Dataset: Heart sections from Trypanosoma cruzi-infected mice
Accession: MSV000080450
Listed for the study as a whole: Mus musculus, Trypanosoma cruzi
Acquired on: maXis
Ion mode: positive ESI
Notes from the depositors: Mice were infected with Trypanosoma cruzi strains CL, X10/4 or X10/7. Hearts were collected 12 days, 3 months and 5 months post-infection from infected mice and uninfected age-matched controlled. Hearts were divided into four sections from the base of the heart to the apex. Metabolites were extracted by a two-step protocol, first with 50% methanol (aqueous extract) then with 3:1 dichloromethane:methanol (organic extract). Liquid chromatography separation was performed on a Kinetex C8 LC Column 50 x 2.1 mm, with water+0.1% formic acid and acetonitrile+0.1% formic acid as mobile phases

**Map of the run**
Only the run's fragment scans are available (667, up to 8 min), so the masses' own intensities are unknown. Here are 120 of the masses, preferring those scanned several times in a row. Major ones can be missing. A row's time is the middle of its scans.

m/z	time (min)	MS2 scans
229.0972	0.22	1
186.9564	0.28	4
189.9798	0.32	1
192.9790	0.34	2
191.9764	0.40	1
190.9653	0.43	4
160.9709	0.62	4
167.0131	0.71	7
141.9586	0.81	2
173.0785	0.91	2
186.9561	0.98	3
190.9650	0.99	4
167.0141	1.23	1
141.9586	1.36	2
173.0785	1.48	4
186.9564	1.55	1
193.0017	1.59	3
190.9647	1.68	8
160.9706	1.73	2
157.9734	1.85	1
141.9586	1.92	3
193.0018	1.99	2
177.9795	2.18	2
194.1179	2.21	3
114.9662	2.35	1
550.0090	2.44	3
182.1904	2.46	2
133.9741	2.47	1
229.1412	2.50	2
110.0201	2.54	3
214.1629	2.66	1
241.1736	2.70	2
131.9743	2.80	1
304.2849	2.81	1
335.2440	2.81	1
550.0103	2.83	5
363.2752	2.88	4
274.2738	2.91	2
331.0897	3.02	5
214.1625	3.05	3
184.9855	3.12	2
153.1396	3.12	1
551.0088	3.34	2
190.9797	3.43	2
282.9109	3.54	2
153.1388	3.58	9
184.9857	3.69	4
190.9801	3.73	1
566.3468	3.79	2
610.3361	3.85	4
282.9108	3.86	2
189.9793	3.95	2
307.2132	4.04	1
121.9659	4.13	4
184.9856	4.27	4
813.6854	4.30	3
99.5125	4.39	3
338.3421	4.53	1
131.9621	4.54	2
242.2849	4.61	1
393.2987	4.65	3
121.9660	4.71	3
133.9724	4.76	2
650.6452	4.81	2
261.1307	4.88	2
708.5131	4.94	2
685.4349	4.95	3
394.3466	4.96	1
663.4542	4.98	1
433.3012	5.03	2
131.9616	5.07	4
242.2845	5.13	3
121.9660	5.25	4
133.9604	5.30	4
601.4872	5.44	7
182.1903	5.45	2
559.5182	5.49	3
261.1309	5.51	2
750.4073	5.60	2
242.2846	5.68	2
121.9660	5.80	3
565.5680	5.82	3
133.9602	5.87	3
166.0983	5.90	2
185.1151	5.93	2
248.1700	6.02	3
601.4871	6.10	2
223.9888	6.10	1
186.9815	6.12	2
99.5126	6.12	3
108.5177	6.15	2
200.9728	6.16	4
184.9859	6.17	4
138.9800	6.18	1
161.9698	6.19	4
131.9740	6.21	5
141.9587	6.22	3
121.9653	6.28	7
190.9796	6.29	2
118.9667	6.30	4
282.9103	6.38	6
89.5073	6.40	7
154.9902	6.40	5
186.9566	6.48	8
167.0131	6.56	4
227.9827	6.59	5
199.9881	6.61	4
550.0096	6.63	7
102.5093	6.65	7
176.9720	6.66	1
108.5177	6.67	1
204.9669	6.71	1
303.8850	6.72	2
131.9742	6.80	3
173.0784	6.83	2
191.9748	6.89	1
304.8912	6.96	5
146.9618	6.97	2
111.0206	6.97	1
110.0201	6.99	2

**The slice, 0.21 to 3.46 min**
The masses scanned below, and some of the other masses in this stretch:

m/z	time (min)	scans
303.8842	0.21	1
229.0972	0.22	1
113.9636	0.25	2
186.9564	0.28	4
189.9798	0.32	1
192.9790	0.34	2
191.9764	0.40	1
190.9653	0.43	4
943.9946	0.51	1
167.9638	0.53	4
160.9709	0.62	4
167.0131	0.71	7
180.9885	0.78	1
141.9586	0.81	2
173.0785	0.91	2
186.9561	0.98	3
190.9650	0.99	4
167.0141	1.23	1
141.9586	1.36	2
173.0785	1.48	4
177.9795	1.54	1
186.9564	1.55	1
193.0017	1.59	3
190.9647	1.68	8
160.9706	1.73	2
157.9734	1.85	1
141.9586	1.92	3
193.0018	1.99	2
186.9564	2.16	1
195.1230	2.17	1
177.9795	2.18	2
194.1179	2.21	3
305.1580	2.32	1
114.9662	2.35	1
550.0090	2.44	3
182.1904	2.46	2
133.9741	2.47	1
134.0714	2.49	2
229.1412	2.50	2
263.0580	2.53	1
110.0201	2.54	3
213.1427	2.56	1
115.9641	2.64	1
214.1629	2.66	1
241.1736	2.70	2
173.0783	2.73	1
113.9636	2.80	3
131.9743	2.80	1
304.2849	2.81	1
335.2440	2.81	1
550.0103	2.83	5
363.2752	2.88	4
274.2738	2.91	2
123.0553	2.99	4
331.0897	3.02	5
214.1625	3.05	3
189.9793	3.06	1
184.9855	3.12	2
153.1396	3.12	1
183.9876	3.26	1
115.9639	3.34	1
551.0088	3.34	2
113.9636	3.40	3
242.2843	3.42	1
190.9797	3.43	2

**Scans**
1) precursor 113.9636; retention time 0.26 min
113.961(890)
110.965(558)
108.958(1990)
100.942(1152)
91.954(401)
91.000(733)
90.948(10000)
Likely inorganic or metal-containing ion.

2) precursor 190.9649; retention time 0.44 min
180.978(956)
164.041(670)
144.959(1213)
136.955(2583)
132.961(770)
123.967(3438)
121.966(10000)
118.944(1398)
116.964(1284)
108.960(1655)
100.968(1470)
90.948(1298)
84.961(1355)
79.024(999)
Likely inorganic or metal-containing ion. This scan alone may not settle the call.

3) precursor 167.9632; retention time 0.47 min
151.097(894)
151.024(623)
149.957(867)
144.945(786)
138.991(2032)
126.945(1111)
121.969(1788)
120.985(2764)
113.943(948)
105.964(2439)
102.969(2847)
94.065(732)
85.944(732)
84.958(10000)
Likely inorganic or metal-containing ion.

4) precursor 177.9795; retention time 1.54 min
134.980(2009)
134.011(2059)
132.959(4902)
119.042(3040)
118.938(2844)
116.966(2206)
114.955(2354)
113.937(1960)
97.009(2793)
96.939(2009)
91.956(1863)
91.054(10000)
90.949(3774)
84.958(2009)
Precursor loses CH3NO to 132.959.

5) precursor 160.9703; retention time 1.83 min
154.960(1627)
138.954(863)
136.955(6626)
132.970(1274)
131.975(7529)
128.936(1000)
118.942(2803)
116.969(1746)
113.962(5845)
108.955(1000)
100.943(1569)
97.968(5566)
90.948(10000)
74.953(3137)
Likely inorganic or metal-containing ion.

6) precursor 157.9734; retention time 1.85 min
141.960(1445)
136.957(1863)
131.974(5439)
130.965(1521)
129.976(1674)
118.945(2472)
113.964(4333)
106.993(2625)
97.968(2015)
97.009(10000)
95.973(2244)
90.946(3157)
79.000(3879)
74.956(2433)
Likely inorganic or metal-containing ion. This scan alone may not settle the call.

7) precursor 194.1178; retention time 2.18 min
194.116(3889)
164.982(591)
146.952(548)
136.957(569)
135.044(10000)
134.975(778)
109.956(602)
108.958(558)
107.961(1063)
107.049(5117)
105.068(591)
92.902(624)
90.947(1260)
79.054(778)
Ion formula C11H16NO2+; adduct and structure open.
Peaks:
- 79.054 C6H7+
- 107.049 C7H7O+ (C4H9NO lost)
- 135.044 C8H7O2+ (C3H9N lost)
- 194.116 precursor

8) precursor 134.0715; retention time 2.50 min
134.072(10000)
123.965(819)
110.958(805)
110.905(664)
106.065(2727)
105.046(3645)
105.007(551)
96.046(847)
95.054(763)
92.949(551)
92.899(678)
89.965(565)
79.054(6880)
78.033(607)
C7H8N3+; most likely C7H7N3 as [M+H]+. No structure assigned.
Structure candidates for C7H7N3 [M+H]+, most likely first:
- 7-methyltriazolo[1,5-a]pyridine, Cc1cccc2cnnn12, p=0.06
- 5-methyl-3H-pyrazolo[3,4-c]pyridine, Cc1cc2c(cn1)N=NC2, p=0.05
- 1-Methylbenzotriazole, Cn1nnc2ccccc21, p=0.04
- other, p=0.85
Peaks:
- 78.033 C5H4N+ (C2H4N2 lost)
- 79.054 C6H7+ (CHN3 lost)
- 105.046 C6H5N2+ (CH3N lost)
- 134.072 precursor

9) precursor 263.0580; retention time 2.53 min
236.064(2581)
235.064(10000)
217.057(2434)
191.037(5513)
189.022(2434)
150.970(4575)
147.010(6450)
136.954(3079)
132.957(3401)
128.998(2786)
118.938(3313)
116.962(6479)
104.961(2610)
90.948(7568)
Reads as iron adduct ion (FeC9H19O5+). This scan alone may not settle the call.

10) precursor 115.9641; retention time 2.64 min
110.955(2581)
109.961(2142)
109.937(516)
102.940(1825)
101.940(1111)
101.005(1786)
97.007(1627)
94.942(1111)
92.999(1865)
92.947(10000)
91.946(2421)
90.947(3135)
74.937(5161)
Likely inorganic or metal-containing ion.

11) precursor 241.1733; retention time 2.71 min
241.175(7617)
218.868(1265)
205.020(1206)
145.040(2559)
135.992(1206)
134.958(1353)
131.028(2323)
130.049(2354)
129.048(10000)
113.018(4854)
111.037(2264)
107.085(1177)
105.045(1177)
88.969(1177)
Ranked ion formulas (unconfirmed): C13H25N2S+ 0.14.

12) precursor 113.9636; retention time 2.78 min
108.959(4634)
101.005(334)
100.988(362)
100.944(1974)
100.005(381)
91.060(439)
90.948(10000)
Likely inorganic or metal-containing ion.

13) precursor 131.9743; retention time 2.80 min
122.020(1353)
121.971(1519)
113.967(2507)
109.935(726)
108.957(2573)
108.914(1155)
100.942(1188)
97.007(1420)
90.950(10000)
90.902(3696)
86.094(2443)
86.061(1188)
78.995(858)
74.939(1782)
Likely inorganic or metal-containing ion.

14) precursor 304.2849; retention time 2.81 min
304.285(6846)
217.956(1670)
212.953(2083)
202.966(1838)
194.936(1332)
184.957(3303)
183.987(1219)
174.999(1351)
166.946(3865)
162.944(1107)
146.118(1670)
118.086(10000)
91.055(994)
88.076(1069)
Ion formula probably C17H38NO3+.

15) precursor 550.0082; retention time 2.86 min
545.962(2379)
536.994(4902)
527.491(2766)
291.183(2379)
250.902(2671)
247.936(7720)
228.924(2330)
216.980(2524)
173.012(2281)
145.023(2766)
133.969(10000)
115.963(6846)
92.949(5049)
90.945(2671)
Likely inorganic or metal-containing ion. This scan alone may not settle the call.

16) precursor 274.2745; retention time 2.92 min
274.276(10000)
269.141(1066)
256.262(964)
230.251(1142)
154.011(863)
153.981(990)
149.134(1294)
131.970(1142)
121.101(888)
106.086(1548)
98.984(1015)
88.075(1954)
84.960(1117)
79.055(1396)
Ion formula probably C16H36NO2+.

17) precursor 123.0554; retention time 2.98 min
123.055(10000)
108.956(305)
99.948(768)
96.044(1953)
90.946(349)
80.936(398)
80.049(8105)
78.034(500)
Likely Nicotinamide, NC(=O)c1cccnc1 or a close isomer (C6H6N2O, [M+H]+).
Structure candidates for C6H6N2O [M+H]+, most likely first:
- Nicotinamide, NC(=O)c1cccnc1, p=0.47
- other, p=0.53
Peaks:
- 78.034 C5H4N+ (CH3NO lost)
- 80.049 C5H6N+ (HNCO lost)
- 96.044 C5H6NO+ (HCN lost)
- 123.055 precursor

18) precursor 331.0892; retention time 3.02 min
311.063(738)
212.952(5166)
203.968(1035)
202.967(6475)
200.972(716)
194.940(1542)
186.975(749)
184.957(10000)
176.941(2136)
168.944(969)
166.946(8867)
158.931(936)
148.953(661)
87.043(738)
Reads as iron adduct ion (FeC13H25NO3S+).

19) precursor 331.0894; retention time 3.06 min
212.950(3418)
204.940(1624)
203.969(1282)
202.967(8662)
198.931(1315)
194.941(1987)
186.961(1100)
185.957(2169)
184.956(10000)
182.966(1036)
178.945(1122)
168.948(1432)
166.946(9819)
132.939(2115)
Reads as iron adduct ion (FeC13H25NO3S+).

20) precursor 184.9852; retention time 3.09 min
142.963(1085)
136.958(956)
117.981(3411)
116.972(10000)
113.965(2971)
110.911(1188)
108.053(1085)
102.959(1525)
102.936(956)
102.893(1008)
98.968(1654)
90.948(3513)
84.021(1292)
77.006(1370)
Likely inorganic or metal-containing ion. This scan alone may not settle the call.

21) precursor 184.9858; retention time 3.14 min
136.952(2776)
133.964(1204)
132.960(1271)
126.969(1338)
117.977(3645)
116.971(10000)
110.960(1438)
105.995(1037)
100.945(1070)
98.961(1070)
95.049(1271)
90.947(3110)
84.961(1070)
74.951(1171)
Likely inorganic or metal-containing ion. This scan alone may not settle the call.

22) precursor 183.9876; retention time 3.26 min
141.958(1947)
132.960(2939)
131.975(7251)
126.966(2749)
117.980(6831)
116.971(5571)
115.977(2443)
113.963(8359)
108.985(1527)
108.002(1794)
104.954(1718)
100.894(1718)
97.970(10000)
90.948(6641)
Likely inorganic or metal-containing ion. This scan alone may not settle the call.

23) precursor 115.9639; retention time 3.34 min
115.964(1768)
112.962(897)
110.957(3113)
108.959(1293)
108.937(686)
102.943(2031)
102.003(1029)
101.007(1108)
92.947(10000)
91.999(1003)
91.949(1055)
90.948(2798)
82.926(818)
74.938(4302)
Likely inorganic or metal-containing ion.

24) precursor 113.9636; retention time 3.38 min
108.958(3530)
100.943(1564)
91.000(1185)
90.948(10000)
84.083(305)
Likely inorganic or metal-containing ion.

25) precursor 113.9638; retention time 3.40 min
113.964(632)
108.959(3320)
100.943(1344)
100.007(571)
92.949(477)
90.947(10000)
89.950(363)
Likely inorganic or metal-containing ion.

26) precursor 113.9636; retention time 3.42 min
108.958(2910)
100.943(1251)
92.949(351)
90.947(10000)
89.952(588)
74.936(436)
Likely inorganic or metal-containing ion.

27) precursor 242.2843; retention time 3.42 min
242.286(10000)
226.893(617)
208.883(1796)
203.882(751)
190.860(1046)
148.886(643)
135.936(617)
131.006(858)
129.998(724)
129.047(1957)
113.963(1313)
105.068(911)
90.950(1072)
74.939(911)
Ion formula probably C16H36N+. This scan alone may not settle the call.

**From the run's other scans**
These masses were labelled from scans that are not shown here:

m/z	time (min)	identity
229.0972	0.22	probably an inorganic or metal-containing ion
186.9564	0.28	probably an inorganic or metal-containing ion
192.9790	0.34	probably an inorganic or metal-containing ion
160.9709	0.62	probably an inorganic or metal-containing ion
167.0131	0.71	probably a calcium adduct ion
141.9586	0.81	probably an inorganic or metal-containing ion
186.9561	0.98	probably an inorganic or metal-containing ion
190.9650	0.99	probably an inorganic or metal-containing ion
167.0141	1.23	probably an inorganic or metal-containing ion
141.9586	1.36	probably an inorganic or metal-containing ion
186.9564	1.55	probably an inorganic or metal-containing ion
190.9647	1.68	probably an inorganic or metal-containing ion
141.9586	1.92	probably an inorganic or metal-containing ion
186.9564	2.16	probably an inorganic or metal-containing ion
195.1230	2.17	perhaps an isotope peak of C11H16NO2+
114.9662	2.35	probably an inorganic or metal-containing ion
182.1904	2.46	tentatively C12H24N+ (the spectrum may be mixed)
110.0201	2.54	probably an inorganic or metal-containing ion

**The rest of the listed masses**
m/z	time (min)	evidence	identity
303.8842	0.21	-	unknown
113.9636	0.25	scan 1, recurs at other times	probably an inorganic or metal-containing ion (perhaps background, or a peak's tail)
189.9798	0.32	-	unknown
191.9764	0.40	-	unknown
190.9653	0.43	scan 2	probably an inorganic or metal-containing ion
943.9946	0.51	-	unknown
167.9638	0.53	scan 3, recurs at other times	probably an inorganic or metal-containing ion (perhaps background, or a peak's tail)
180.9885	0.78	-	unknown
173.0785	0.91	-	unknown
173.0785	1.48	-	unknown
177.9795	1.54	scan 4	unknown
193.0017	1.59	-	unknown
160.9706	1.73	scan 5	probably an inorganic or metal-containing ion
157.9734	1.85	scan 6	probably an inorganic or metal-containing ion
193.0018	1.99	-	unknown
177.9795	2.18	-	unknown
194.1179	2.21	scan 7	C11H16NO2+
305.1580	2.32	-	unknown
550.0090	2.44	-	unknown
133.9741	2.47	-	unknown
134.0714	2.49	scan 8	probably C7H7N3 [M+H]+
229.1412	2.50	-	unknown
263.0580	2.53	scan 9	probably an iron adduct ion
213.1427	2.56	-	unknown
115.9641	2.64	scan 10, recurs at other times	probably an inorganic or metal-containing ion (perhaps background, or a peak's tail)
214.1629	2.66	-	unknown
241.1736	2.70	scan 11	unknown
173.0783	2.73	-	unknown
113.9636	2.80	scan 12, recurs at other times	probably an inorganic or metal-containing ion (perhaps background, or a peak's tail)
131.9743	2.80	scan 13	probably an inorganic or metal-containing ion
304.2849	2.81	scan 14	tentatively C17H38NO3+
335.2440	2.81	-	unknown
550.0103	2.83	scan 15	probably an inorganic or metal-containing ion
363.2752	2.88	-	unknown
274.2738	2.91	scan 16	tentatively C16H36NO2+
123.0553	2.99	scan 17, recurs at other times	likely Nicotinamide or an isomer, C6H6N2O [M+H]+ (perhaps background, or a peak's tail)
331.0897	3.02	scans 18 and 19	probably an iron adduct ion
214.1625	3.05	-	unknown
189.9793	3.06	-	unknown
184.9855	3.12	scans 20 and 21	probably an inorganic or metal-containing ion
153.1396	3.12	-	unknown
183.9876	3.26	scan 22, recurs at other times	probably an inorganic or metal-containing ion (perhaps background, or a peak's tail)
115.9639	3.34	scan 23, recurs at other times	probably an inorganic or metal-containing ion (perhaps background, or a peak's tail)
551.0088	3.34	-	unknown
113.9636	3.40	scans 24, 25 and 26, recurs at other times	probably an inorganic or metal-containing ion (perhaps background, or a peak's tail)
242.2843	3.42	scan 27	tentatively C16H36N+
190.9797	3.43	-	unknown